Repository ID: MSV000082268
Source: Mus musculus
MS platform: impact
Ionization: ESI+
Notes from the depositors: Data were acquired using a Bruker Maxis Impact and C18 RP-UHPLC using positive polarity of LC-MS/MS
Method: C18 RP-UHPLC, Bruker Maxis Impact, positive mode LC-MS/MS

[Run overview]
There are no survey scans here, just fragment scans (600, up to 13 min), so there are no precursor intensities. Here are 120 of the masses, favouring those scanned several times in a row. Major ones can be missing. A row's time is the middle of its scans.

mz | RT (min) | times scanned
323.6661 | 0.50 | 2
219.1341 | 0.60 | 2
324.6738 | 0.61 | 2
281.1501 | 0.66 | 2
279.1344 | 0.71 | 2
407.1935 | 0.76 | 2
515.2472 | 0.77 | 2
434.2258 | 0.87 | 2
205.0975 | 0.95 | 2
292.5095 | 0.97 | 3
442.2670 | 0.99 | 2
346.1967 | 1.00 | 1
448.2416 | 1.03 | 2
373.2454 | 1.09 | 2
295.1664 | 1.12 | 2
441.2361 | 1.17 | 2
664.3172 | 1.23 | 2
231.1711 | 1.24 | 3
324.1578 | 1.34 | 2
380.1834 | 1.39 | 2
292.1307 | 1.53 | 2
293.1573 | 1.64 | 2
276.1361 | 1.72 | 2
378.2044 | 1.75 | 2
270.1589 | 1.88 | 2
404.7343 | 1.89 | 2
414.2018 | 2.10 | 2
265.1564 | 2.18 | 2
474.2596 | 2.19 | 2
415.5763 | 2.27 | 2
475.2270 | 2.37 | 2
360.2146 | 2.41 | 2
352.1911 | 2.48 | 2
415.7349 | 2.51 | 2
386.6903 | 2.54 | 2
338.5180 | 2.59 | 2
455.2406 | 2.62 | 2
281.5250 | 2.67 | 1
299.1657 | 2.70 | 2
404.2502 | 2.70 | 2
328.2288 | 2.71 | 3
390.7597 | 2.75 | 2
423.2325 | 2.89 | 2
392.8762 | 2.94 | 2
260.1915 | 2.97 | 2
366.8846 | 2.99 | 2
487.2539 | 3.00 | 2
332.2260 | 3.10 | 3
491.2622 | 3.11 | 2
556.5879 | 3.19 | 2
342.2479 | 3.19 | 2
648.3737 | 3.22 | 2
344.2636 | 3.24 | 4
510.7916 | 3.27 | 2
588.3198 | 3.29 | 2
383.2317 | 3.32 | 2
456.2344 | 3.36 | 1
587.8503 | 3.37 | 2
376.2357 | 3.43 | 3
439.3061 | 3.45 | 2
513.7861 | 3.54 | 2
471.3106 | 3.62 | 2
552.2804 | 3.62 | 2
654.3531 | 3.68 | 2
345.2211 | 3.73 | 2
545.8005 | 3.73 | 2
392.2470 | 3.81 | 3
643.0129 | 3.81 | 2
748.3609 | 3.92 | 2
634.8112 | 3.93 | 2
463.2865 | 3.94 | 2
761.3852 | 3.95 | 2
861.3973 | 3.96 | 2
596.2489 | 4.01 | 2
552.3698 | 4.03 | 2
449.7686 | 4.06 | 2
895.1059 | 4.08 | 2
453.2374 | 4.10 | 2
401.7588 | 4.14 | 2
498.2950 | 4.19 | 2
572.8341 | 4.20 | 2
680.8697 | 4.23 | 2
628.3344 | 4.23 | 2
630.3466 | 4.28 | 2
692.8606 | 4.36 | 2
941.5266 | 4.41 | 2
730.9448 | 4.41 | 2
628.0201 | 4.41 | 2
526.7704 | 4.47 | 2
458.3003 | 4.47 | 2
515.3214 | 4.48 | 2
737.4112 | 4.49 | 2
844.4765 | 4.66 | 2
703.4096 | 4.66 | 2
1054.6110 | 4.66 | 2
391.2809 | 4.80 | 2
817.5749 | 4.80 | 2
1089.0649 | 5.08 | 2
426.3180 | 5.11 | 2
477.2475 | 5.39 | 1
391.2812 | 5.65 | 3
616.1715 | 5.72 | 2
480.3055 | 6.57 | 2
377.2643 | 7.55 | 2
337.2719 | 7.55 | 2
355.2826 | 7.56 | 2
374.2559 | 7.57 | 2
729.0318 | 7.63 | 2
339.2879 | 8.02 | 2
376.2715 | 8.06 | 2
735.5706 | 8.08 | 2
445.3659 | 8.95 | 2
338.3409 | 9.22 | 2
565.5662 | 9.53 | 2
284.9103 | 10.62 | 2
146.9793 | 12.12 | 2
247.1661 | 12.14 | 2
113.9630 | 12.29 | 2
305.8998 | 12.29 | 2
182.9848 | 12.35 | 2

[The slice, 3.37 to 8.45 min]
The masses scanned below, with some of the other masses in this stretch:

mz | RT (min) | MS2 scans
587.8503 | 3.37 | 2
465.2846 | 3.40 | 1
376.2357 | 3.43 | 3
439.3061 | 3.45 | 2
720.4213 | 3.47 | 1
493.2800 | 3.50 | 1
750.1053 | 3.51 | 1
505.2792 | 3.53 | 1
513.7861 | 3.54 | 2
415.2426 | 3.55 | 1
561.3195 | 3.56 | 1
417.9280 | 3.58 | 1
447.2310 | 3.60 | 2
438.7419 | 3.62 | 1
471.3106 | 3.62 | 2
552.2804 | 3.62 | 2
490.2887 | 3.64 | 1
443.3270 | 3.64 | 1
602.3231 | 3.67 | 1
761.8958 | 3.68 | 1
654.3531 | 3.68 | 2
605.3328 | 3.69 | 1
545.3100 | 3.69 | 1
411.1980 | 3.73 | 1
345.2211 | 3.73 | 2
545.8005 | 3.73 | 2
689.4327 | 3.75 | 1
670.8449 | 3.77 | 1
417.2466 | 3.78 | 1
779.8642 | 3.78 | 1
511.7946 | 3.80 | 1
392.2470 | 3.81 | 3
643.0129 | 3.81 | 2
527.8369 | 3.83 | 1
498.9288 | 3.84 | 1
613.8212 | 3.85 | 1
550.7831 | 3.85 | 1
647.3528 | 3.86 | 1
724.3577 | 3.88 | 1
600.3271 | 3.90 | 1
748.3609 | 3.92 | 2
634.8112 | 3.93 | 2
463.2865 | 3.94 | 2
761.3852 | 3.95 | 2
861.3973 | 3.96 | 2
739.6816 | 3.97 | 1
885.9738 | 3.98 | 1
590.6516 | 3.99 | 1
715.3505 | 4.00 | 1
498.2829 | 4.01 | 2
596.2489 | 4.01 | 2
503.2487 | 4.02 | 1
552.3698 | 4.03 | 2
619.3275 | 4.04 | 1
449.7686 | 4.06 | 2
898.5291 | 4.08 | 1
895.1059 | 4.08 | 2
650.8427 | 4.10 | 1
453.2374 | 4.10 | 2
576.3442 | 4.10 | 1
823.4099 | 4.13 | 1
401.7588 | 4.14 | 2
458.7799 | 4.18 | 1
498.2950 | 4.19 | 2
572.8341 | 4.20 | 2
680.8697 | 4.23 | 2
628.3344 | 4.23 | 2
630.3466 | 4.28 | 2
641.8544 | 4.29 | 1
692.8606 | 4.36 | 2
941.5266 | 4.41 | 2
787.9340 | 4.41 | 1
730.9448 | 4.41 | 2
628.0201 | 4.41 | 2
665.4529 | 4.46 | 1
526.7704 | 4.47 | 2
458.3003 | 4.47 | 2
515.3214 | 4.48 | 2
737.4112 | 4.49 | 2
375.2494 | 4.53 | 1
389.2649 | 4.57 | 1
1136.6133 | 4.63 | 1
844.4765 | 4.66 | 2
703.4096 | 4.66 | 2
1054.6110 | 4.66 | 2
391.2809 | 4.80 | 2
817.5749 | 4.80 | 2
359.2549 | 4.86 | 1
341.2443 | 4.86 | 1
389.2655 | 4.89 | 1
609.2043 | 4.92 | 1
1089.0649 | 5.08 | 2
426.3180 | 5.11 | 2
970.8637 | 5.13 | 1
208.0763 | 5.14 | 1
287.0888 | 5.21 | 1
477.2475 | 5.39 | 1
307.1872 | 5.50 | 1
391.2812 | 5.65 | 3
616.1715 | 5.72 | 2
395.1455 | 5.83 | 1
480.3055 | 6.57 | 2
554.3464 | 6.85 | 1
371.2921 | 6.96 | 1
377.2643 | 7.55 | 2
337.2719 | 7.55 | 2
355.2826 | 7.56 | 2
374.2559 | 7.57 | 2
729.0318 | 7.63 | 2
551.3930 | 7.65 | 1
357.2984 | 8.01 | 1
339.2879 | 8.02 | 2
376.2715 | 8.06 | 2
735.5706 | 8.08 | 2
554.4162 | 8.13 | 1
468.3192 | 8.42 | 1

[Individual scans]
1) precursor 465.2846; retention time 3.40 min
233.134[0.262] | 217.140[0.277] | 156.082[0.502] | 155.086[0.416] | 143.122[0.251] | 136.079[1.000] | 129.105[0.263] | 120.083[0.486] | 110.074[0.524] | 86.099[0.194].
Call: Unknown.

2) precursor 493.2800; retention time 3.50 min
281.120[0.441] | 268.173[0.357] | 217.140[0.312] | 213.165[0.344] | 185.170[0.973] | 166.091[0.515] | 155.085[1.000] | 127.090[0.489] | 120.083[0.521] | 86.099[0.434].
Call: Tentative composition C24H38N5O6+. What was isolated is the M+1 isotope of that ion.

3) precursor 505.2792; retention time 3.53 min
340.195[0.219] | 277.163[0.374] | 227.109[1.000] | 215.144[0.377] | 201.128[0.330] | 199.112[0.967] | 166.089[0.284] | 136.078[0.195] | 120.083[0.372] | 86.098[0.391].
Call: No annotation.

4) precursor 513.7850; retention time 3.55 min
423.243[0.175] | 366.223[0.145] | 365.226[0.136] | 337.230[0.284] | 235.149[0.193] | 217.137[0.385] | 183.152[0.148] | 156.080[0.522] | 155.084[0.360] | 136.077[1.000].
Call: Unknown.

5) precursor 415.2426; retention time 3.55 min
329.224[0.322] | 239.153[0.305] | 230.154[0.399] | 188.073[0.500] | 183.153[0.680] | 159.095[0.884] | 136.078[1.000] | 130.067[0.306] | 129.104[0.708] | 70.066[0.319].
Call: Fragments with one fitting formula: 70.066 C4H8N+. Commonly read as 70.066 (proline immonium), though other structures fit.

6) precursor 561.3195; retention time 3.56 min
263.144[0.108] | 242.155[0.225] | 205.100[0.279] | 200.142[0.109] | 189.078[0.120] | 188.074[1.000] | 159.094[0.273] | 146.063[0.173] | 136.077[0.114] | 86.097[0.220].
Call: Fragments with one fitting formula: 86.097 C5H12N+. Commonly read as 86.097 (leucine or isoleucine immonium), though other structures fit.

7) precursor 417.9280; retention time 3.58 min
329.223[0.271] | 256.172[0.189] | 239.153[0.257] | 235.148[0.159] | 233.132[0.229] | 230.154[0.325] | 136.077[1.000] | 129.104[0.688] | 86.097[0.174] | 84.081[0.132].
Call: Fragments with one fitting formula: 86.097 C5H12N+, 84.081 C5H10N+. Commonly read as 86.097 (leucine or isoleucine immonium), though other structures fit.

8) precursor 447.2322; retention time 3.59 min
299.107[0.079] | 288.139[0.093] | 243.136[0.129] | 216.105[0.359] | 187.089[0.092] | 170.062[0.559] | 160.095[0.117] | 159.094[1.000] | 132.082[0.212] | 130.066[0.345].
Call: Candidate ion formulas, none certain: C21H39N2O4S2+, score 0.30.

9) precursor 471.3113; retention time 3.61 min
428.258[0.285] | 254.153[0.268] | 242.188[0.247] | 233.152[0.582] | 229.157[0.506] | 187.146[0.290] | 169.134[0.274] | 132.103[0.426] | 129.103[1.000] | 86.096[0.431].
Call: Fragments with one fitting formula: 132.103 C6H14NO2+, 86.096 C5H12N+. Commonly read as 86.096 (leucine or isoleucine immonium), though other structures fit.

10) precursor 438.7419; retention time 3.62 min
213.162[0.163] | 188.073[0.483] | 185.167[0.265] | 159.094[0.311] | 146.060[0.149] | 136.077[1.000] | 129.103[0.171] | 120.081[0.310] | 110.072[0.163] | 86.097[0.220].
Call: Fragments with one fitting formula: 86.097 C5H12N+. Commonly read as 86.097 (leucine or isoleucine immonium), though other structures fit.

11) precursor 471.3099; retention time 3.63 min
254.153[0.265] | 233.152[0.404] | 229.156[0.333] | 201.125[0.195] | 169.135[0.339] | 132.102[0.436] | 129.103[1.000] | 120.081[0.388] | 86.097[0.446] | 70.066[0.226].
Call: Fragments with one fitting formula: 86.097 C5H12N+, 70.066 C4H8N+. Commonly read as 86.097 (leucine or isoleucine immonium), 70.066 (proline immonium), though other structures fit.

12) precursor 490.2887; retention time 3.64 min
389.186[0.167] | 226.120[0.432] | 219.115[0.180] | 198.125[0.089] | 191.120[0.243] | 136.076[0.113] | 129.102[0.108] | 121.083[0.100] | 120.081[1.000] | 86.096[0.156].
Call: Fragments with one fitting formula: 86.096 C5H12N+. Commonly read as 86.096 (leucine or isoleucine immonium), though other structures fit.

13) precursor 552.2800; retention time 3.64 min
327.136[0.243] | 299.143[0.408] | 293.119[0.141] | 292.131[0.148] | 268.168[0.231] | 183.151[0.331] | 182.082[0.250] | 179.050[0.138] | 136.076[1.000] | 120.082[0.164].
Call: No confident match or formula.

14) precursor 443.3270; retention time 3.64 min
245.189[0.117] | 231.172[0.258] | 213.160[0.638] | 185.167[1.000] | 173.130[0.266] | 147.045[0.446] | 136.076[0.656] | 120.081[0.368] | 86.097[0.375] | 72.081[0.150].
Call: Fragments with one fitting formula: 86.097 C5H12N+, 72.081 C4H10N+. Commonly read as 86.097 (leucine or isoleucine immonium), though other structures fit.

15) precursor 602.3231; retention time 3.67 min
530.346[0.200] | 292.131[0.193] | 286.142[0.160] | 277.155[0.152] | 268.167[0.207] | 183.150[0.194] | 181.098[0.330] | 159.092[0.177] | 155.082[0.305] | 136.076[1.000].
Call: Unknown.

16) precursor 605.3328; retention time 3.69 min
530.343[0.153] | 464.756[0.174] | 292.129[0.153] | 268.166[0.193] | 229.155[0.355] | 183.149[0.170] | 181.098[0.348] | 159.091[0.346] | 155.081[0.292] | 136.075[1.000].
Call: Unassigned.

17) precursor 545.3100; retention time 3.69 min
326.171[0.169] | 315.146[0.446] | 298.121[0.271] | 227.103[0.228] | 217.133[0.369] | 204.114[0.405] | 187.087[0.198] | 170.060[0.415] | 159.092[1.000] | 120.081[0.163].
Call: Likely formula C27H40N6O6 ([M+H]+, ion C27H41N6O6+).
Ranked candidates for C27H40N6O6 [M+H]+:
CC(C)CC(NC(=O)C(NC(=O)C(CCC(N)=O)NC(=O)C(N)Cc1c[nH]c2ccccc12)C(C)C)C(=O)O (in silico), p=12%
CCC(C)C(NC(=O)C(NC(=O)C(CCC(N)=O)NC(=O)C(N)Cc1c[nH]c2ccccc12)C(C)C)C(=O)O (in silico), p=7%
other, p=81%
Fragment ions:
159.092 C10H11N2+
170.060 C11H8NO+
187.087 C11H11N2O+
217.133 C13H17N2O+
298.121 C21H16NO+
315.146 C16H19N4O3+

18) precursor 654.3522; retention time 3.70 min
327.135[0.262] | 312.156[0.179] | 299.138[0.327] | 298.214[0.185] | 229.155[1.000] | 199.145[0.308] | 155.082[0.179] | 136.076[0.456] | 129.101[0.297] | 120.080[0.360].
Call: Likely formula C34H47N5O8 ([M+H]+, ion C34H48N5O8+). A better scan would help confirm this.
Ranked candidates for C34H47N5O8 [M+H]+:
CC(C)CC(NC(=O)C1CCCN1C(=O)C(NC(=O)C(Cc1ccc(O)cc1)NC(=O)C(N)Cc1ccc(O)cc1)C(C)C)C(=O)O, p=15%
other, p=85%
Fragment ions:
136.076 C8H10NO+
155.082 C7H11N2O2+
298.214 C20H28NO+

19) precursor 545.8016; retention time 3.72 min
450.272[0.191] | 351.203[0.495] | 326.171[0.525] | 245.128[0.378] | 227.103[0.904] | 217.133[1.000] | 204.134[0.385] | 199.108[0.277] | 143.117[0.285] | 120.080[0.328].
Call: Unknown.

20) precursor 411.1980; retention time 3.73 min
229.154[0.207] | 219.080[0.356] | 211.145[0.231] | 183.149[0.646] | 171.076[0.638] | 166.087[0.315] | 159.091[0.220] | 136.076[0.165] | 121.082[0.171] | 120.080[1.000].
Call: Unassigned.

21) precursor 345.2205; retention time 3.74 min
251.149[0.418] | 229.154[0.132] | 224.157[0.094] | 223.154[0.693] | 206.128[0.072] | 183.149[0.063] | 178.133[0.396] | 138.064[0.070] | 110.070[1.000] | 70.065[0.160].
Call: Probably not a sample metabolite as such: magnesium adduct ion, MgC13H34N2O5Na+.

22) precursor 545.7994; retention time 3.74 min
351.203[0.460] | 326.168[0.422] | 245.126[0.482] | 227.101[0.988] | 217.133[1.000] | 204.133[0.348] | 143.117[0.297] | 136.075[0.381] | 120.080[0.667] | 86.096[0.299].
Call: Fragments with one fitting formula: 86.096 C5H12N+. Commonly read as 86.096 (leucine or isoleucine immonium), though other structures fit.

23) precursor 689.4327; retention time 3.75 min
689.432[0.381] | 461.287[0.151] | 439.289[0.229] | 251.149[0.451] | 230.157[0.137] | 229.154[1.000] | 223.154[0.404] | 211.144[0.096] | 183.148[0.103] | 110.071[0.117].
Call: [M+H]+ of C34H56N8O7; a weak lead is CC(C)CC(NC(=O)C1CCCN1C(=O)C(CC(C)C)NC(=O)C1CCCN1C(=O)C(CC(C)C)NC(=O)C(N)Cc1cnc[nH]1)C(=O)O or something close to it.
Ranked candidates for C34H56N8O7 [M+H]+:
CC(C)CC(NC(=O)C1CCCN1C(=O)C(CC(C)C)NC(=O)C1CCCN1C(=O)C(CC(C)C)NC(=O)C(N)Cc1cnc[nH]1)C(=O)O, p=31%
CC(C)CC(N)C(=O)NC(Cc1cnc[nH]1)C(=O)NC(CC(C)C)C(=O)N1CCCC1C(=O)NC(CC(C)C)C(=O)N1CCCC1C(=O)O, p=4%
other, p=65%
Fragment ions:
110.071 C5H8N3+
183.148 C10H19N2O+
211.144 C11H19N2O2+
229.154 C11H21N2O3+
689.432 C34H57N8O7+ (precursor)

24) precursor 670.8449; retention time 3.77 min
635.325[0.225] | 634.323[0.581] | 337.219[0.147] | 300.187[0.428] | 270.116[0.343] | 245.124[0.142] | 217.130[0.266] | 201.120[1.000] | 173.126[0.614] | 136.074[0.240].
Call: No annotation.

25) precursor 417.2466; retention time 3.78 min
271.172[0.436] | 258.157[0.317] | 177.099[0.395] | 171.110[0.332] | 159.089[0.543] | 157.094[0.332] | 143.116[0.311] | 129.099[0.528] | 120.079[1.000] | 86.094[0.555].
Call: [M+H]+ of C22H32N4O4; a weak lead is CC(C)CC(NC(=O)C(NC(=O)C(N)Cc1c[nH]c2ccccc12)C(C)C)C(=O)O or something close to it. A better scan would help confirm this.
Ranked candidates for C22H32N4O4 [M+H]+:
CC(C)CC(NC(=O)C(NC(=O)C(N)Cc1c[nH]c2ccccc12)C(C)C)C(=O)O, p=19%
CCC(C)C(NC(=O)C(NC(=O)C(N)Cc1c[nH]c2ccccc12)C(C)C)C(=O)O, p=5%
other, p=76%
Fragment ions:
86.094 C5H12N+
143.116 C7H15N2O+
157.094 C7H13N2O2+
159.089 C10H11N2+
171.110 C8H15N2O2+
258.157 C15H20N3O+ (loss of C7H13NO3)
271.172 C12H23N4O3+ (loss of C10H10O)

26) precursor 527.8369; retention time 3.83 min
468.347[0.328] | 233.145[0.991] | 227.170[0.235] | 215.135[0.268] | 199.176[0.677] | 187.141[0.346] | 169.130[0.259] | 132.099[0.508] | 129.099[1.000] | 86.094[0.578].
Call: Unassigned.

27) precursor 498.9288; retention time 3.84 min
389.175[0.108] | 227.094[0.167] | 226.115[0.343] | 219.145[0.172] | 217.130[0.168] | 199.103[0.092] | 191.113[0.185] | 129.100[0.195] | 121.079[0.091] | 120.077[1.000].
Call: Unassigned.

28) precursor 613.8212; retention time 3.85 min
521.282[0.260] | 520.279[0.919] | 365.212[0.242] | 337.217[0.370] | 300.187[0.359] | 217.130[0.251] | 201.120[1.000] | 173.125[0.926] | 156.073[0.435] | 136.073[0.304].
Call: Not annotated.

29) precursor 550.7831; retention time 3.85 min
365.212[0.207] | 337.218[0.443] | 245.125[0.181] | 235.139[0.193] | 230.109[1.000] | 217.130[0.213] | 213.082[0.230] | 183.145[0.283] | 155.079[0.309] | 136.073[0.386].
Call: Unknown.

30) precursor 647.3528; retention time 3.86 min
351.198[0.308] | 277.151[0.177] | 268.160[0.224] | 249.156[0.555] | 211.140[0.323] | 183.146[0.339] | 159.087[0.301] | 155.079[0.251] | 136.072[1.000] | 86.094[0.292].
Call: No annotation.

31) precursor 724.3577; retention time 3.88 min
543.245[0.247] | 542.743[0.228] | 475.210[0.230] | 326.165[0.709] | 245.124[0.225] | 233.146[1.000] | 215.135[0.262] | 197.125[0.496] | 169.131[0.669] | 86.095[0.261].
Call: Fragments with one fitting formula: 86.095 C5H12N+. Commonly read as 86.095 (leucine or isoleucine immonium), though other structures fit.

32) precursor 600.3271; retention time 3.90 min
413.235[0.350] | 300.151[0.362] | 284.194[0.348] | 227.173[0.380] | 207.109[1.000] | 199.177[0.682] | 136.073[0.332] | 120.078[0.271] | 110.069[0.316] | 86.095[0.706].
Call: Tentative composition C30H51NO9P+. The call may need more than this one scan.
Fragment ions:
86.095 C5H12N+
284.194 C12H31NO4P+

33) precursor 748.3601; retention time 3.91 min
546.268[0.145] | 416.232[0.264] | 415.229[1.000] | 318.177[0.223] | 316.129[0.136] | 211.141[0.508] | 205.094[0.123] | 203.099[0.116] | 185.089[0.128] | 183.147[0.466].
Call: [M+H]+ of C35H53N7O9S; a weak lead is CSCCC(NC(=O)C(NC(=O)C(N)C(C)O)C(C)O)C(=O)N1CCCC1C(=O)NC(CC(C)C)C(=O)NC(Cc1c[nH]c2ccccc12)C(=O)O or something close to it. Likely class: Carboxylic acids and derivatives.
Fragment ions:
183.147 C10H19N2O+
205.094 C11H13N2O2+
211.141 C11H19N2O2+

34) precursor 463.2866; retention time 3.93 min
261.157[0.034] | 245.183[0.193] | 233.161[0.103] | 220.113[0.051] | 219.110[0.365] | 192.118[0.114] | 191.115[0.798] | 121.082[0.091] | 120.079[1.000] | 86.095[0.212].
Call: Likely formula C24H38N4O5 ([M+H]+, ion C24H39N4O5+). Likely class: Polypeptides. A better scan would help confirm this.
Ranked candidates for C24H38N4O5 [M+H]+:
CC(C)CC(NC(=O)C(CC(C)C)NC(=O)C(Cc1ccccc1)NC(=O)C(C)N)C(=O)O (in silico), p=8%
CCC(C)C(NC(=O)C(CC(C)C)NC(=O)C(Cc1ccccc1)NC(=O)C(C)N)C(=O)O (in silico), p=3%
other, p=89%
Fragment ions:
86.095 C5H12N+
191.115 C11H15N2O+
219.110 C12H15N2O2+
245.183 C12H25N2O3+

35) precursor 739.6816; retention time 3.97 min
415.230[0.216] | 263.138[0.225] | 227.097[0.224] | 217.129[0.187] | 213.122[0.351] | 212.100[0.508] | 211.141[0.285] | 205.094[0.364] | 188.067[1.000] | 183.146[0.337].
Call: Unassigned.

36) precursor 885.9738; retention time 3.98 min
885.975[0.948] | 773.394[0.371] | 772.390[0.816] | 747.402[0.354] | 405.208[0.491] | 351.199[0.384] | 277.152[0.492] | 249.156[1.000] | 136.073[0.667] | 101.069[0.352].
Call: Fragments with one fitting formula: 101.069 C4H9N2O+.

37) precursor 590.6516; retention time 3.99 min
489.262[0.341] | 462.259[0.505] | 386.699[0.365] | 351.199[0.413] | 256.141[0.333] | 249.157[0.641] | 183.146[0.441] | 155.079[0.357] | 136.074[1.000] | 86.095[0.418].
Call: Fragments with one fitting formula: 86.095 C5H12N+. Commonly read as 86.095 (leucine or isoleucine immonium), though other structures fit.

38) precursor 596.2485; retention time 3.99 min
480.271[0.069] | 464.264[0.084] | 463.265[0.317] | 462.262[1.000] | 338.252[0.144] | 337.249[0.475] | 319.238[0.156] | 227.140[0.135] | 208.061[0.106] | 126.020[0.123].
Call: [M+H]+ of C26H45NO10S2; a weak lead is 3-Sulfocholyltaurine, CC(CCC(=O)NCCS(=O)(=O)O)C1CCC2C3C(O)CC4CC(OS(=O)(=O)O)CCC4(C)C3CC(O)C12C or something close to it. Likely class: Steroids and steroid derivatives.
Ranked candidates for C26H45NO10S2 [M+H]+:
3-Sulfocholyltaurine, CC(CCC(=O)NCCS(=O)(=O)O)C1CCC2C3C(O)CC4CC(OS(=O)(=O)O)CCC4(C)C3CC(O)C12C, p=40%
CC(CCC(=O)NCCS(=O)(=O)O)C1CCC2C3C(OS(=O)(=O)O)CC4CC(O)CCC4(C)C3CC(O)C12C, p=13%
CC(CCC(=O)NCCS(=O)(=O)O)C1CCC2C3C(OS(=O)(=O)O)C(O)C4CC(O)CCC4(C)C3CCC12C, p=6%
other, p=41%
Fragment ions:
126.020 C2H8NO3S+
227.140 C16H19O+
319.238 C24H31+
337.249 C24H33O+

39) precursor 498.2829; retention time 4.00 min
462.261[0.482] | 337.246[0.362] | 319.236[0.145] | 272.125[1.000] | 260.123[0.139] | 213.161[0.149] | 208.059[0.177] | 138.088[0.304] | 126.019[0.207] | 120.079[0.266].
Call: Likely Taurocholic acid, CC(CCC(=O)NCCS(=O)(=O)O)C1CCC2C3C(O)CC4CC(O)CCC4(C)C3CC(O)C12C or a close isomer (C26H45NO7S, [M+H-H2O]+).
Fragment ions:
126.019 C5H4NO3+
138.088 C8H12NO+
208.059 C10H10NO4+
213.161 C16H21+
272.125 C16H18NO3+
319.236 C24H31+
337.246 C24H33O+
462.261 C26H40NO4S+ (loss of 2 H2O)

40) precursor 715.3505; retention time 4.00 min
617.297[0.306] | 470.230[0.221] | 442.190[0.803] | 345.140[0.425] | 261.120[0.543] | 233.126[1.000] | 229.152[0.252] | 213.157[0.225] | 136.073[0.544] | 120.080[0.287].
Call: No annotation.

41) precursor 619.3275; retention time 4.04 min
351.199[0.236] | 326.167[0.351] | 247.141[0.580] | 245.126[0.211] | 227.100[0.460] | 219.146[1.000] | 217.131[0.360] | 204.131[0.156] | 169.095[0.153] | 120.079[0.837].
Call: Tentative composition C33H43N6O6+.
Fragment ions:
169.095 C8H13N2O2+
204.131 C8H18N3O3+
217.131 C13H17N2O+
219.146 C13H19N2O+
245.126 C14H17N2O2+
326.167 C15H24N3O5+

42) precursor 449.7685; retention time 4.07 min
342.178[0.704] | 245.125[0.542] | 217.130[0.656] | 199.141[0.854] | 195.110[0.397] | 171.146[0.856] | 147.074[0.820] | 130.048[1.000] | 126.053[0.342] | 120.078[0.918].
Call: Fragments with one fitting formula: 147.074 C5H11N2O3+.

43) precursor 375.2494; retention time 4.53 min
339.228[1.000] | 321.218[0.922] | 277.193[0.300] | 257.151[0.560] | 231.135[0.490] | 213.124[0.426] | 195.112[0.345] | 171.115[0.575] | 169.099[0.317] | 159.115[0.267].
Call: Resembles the [M+H-H2O]+ spectrum of a known compound (CC(C=CC(=O)O)C1CCC2C3C(O)C(O)C4CC(O)CCC4(C)C3CCC12C, m/z 389.2686); the precursor differs by -CH2. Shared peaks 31, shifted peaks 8. Ion formula C23H35O4+. The link is tentative.
Fragment ions:
159.115 C12H15+
169.099 C13H13+
171.115 C13H15+
213.124 C15H17O+ (loss of C8H18O3)
231.135 C15H19O2+ (loss of C8H16O2)
257.151 C17H21O2+ (loss of C6H14O2)
277.193 C21H25+
321.218 C23H29O+ (loss of 3 H2O)
339.228 C23H31O2+ (loss of 2 H2O)

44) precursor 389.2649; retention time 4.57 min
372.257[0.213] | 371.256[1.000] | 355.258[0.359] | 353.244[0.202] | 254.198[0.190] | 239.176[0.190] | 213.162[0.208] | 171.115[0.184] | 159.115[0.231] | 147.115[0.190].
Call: Composition C24H37O4+; not identified further. Likely class: Steroids and steroid derivatives.
Fragment ions:
147.115 C11H15+
159.115 C12H15+
171.115 C13H15+
213.162 C16H21+ (loss of C8H16O4)
239.176 C18H23+ (loss of C6H14O4)
353.244 C24H33O2+ (loss of 2 H2O)
371.256 C24H35O3+ (loss of H2O)

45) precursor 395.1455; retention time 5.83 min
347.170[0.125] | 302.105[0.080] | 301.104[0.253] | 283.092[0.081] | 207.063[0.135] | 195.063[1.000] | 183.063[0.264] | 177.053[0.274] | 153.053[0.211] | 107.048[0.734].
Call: [M+H]+ of C23H22O6; best candidate, uncertain: COc1cc(O)c(Cc2ccccc2O)c(O)c1C(=O)CCc1ccc(O)cc1.
Ranked candidates for C23H22O6 [M+H]+:
COc1cc(O)c(Cc2ccccc2O)c(O)c1C(=O)CCc1ccc(O)cc1, p=57%
other, p=43%
Fragment ions:
107.048 C7H7O+
153.053 C8H9O3+
177.053 C10H9O3+
183.063 C9H11O4+
195.063 C10H11O4+
207.063 C11H11O4+ (loss of C12H12O2)
283.092 C17H15O4+ (loss of C6H8O2)
301.104 C17H17O5+ (loss of C6H6O)

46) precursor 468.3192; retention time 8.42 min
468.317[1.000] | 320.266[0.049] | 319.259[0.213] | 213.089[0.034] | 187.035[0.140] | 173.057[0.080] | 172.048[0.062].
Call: Candidate ion formulas, none certain: C28H42N3O3+, score 0.17.

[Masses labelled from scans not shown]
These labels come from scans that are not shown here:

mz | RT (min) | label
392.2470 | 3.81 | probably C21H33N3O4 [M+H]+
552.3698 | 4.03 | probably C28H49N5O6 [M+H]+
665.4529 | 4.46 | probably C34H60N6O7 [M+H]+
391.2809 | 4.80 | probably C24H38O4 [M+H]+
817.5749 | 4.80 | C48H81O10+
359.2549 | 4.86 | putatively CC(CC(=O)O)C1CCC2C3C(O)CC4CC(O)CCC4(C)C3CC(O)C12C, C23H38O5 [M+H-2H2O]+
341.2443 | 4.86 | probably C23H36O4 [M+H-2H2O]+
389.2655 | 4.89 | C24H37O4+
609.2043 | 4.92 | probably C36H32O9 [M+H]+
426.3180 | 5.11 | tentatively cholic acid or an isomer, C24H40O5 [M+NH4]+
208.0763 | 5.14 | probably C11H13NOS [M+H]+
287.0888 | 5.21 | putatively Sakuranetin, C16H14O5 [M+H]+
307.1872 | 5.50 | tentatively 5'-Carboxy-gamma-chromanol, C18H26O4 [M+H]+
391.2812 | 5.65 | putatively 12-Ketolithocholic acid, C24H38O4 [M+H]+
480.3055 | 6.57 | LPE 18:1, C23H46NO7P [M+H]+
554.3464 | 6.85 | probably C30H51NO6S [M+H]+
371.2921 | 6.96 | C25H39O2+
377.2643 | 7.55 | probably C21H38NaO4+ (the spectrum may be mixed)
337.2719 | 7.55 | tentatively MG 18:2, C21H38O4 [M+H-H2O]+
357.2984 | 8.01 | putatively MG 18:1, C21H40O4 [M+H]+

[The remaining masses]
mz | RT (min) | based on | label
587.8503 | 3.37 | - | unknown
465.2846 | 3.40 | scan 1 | unknown
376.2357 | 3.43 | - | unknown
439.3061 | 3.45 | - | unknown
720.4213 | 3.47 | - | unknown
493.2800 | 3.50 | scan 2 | perhaps an isotope peak of C24H38N5O6+
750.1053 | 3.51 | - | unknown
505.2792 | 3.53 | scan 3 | unknown
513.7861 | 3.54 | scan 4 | unknown
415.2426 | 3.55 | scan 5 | unknown
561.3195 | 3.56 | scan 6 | unknown
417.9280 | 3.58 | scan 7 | unknown
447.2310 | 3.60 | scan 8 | unknown
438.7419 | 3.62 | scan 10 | unknown
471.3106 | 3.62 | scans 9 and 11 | unknown
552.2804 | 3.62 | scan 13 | unknown
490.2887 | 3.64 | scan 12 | unknown
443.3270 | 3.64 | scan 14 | unknown
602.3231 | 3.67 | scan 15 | unknown
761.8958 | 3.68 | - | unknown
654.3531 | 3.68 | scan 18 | probably C34H47N5O8 [M+H]+
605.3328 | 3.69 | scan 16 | unknown
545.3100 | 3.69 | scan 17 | probably C27H40N6O6 [M+H]+
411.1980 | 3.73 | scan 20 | unknown
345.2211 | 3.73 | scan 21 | probably a magnesium adduct ion
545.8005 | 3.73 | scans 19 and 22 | unknown
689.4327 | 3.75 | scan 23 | tentatively CC(C)CC(NC(=O)C1CCCN1C(=O)C(CC(C)C)NC(=O)C1CCCN1C(=O)C(CC(C)C)NC(=O)C(N)Cc1cnc[nH]1)C(=O)O or an isomer, C34H56N8O7 [M+H]+
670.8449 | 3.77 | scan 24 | unknown
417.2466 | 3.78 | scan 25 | tentatively CC(C)CC(NC(=O)C(NC(=O)C(N)Cc1c[nH]c2ccccc12)C(C)C)C(=O)O or an isomer, C22H32N4O4 [M+H]+
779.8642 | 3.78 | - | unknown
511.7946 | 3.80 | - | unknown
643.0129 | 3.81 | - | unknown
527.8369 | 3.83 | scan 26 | unknown
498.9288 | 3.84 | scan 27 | unknown
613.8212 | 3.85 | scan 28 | unknown
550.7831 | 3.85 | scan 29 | unknown
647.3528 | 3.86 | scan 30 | unknown
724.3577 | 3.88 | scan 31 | unknown
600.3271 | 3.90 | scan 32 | tentatively C30H51NO9P+
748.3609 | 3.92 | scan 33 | tentatively CSCCC(NC(=O)C(NC(=O)C(N)C(C)O)C(C)O)C(=O)N1CCCC1C(=O)NC(CC(C)C)C(=O)NC(Cc1c[nH]c2ccccc12)C(=O)O or an isomer, C35H53N7O9S [M+H]+
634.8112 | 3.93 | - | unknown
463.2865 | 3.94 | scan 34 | probably C24H38N4O5 [M+H]+
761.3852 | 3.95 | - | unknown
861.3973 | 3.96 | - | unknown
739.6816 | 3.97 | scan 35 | unknown
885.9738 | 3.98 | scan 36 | unknown
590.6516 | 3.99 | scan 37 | unknown
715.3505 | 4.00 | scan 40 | unknown
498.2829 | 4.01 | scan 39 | likely Taurocholic acid or an isomer, C26H45NO7S [M+H-H2O]+
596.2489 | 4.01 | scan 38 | tentatively 3-Sulfocholyltaurine or an isomer, C26H45NO10S2 [M+H]+
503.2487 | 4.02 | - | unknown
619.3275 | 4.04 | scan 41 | tentatively C33H43N6O6+
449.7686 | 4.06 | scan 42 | unknown
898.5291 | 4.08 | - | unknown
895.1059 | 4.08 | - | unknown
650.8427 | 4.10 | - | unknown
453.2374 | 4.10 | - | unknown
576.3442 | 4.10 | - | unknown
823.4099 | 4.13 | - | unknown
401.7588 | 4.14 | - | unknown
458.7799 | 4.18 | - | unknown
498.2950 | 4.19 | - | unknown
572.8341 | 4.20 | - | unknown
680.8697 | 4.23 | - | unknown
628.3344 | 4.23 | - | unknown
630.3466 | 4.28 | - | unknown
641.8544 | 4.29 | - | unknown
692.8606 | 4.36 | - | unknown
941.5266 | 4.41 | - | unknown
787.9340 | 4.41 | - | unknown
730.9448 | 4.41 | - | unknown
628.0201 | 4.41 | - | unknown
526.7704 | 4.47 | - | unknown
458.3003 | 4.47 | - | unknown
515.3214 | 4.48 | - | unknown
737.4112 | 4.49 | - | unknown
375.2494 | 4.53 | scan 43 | C23H35O4+
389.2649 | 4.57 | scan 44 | C24H37O4+
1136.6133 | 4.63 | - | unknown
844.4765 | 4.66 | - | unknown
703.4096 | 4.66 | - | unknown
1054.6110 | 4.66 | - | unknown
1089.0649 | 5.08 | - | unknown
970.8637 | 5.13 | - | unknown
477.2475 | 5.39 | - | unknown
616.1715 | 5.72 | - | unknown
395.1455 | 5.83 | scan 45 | tentatively COc1cc(O)c(Cc2ccccc2O)c(O)c1C(=O)CCc1ccc(O)cc1, C23H22O6 [M+H]+
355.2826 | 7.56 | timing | probably [M+H]+ of the molecule that gives 337.2719 (tentatively MG 18:2)
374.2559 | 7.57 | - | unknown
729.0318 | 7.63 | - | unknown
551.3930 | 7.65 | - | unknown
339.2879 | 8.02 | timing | probably [M+H-H2O]+ of the molecule that gives 357.2984 (putatively MG 18:1)
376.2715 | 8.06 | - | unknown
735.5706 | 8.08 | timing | probably [2M+Na]+ of the molecule that gives 357.2984 (putatively MG 18:1)
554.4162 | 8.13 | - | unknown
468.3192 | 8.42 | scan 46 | unknown

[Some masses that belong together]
- At 7.55 min, 2 masses probably come from one molecule, tentatively MG 18:2 (C21H38O4): 337.2719 [M+H-H2O]+ and 355.2826 [M+H]+.
- At 8.01 min, 3 masses probably come from one molecule, putatively MG 18:1 (C21H40O4): 357.2984 [M+H]+, 339.2879 [M+H-H2O]+ and 735.5706 [2M+Na]+.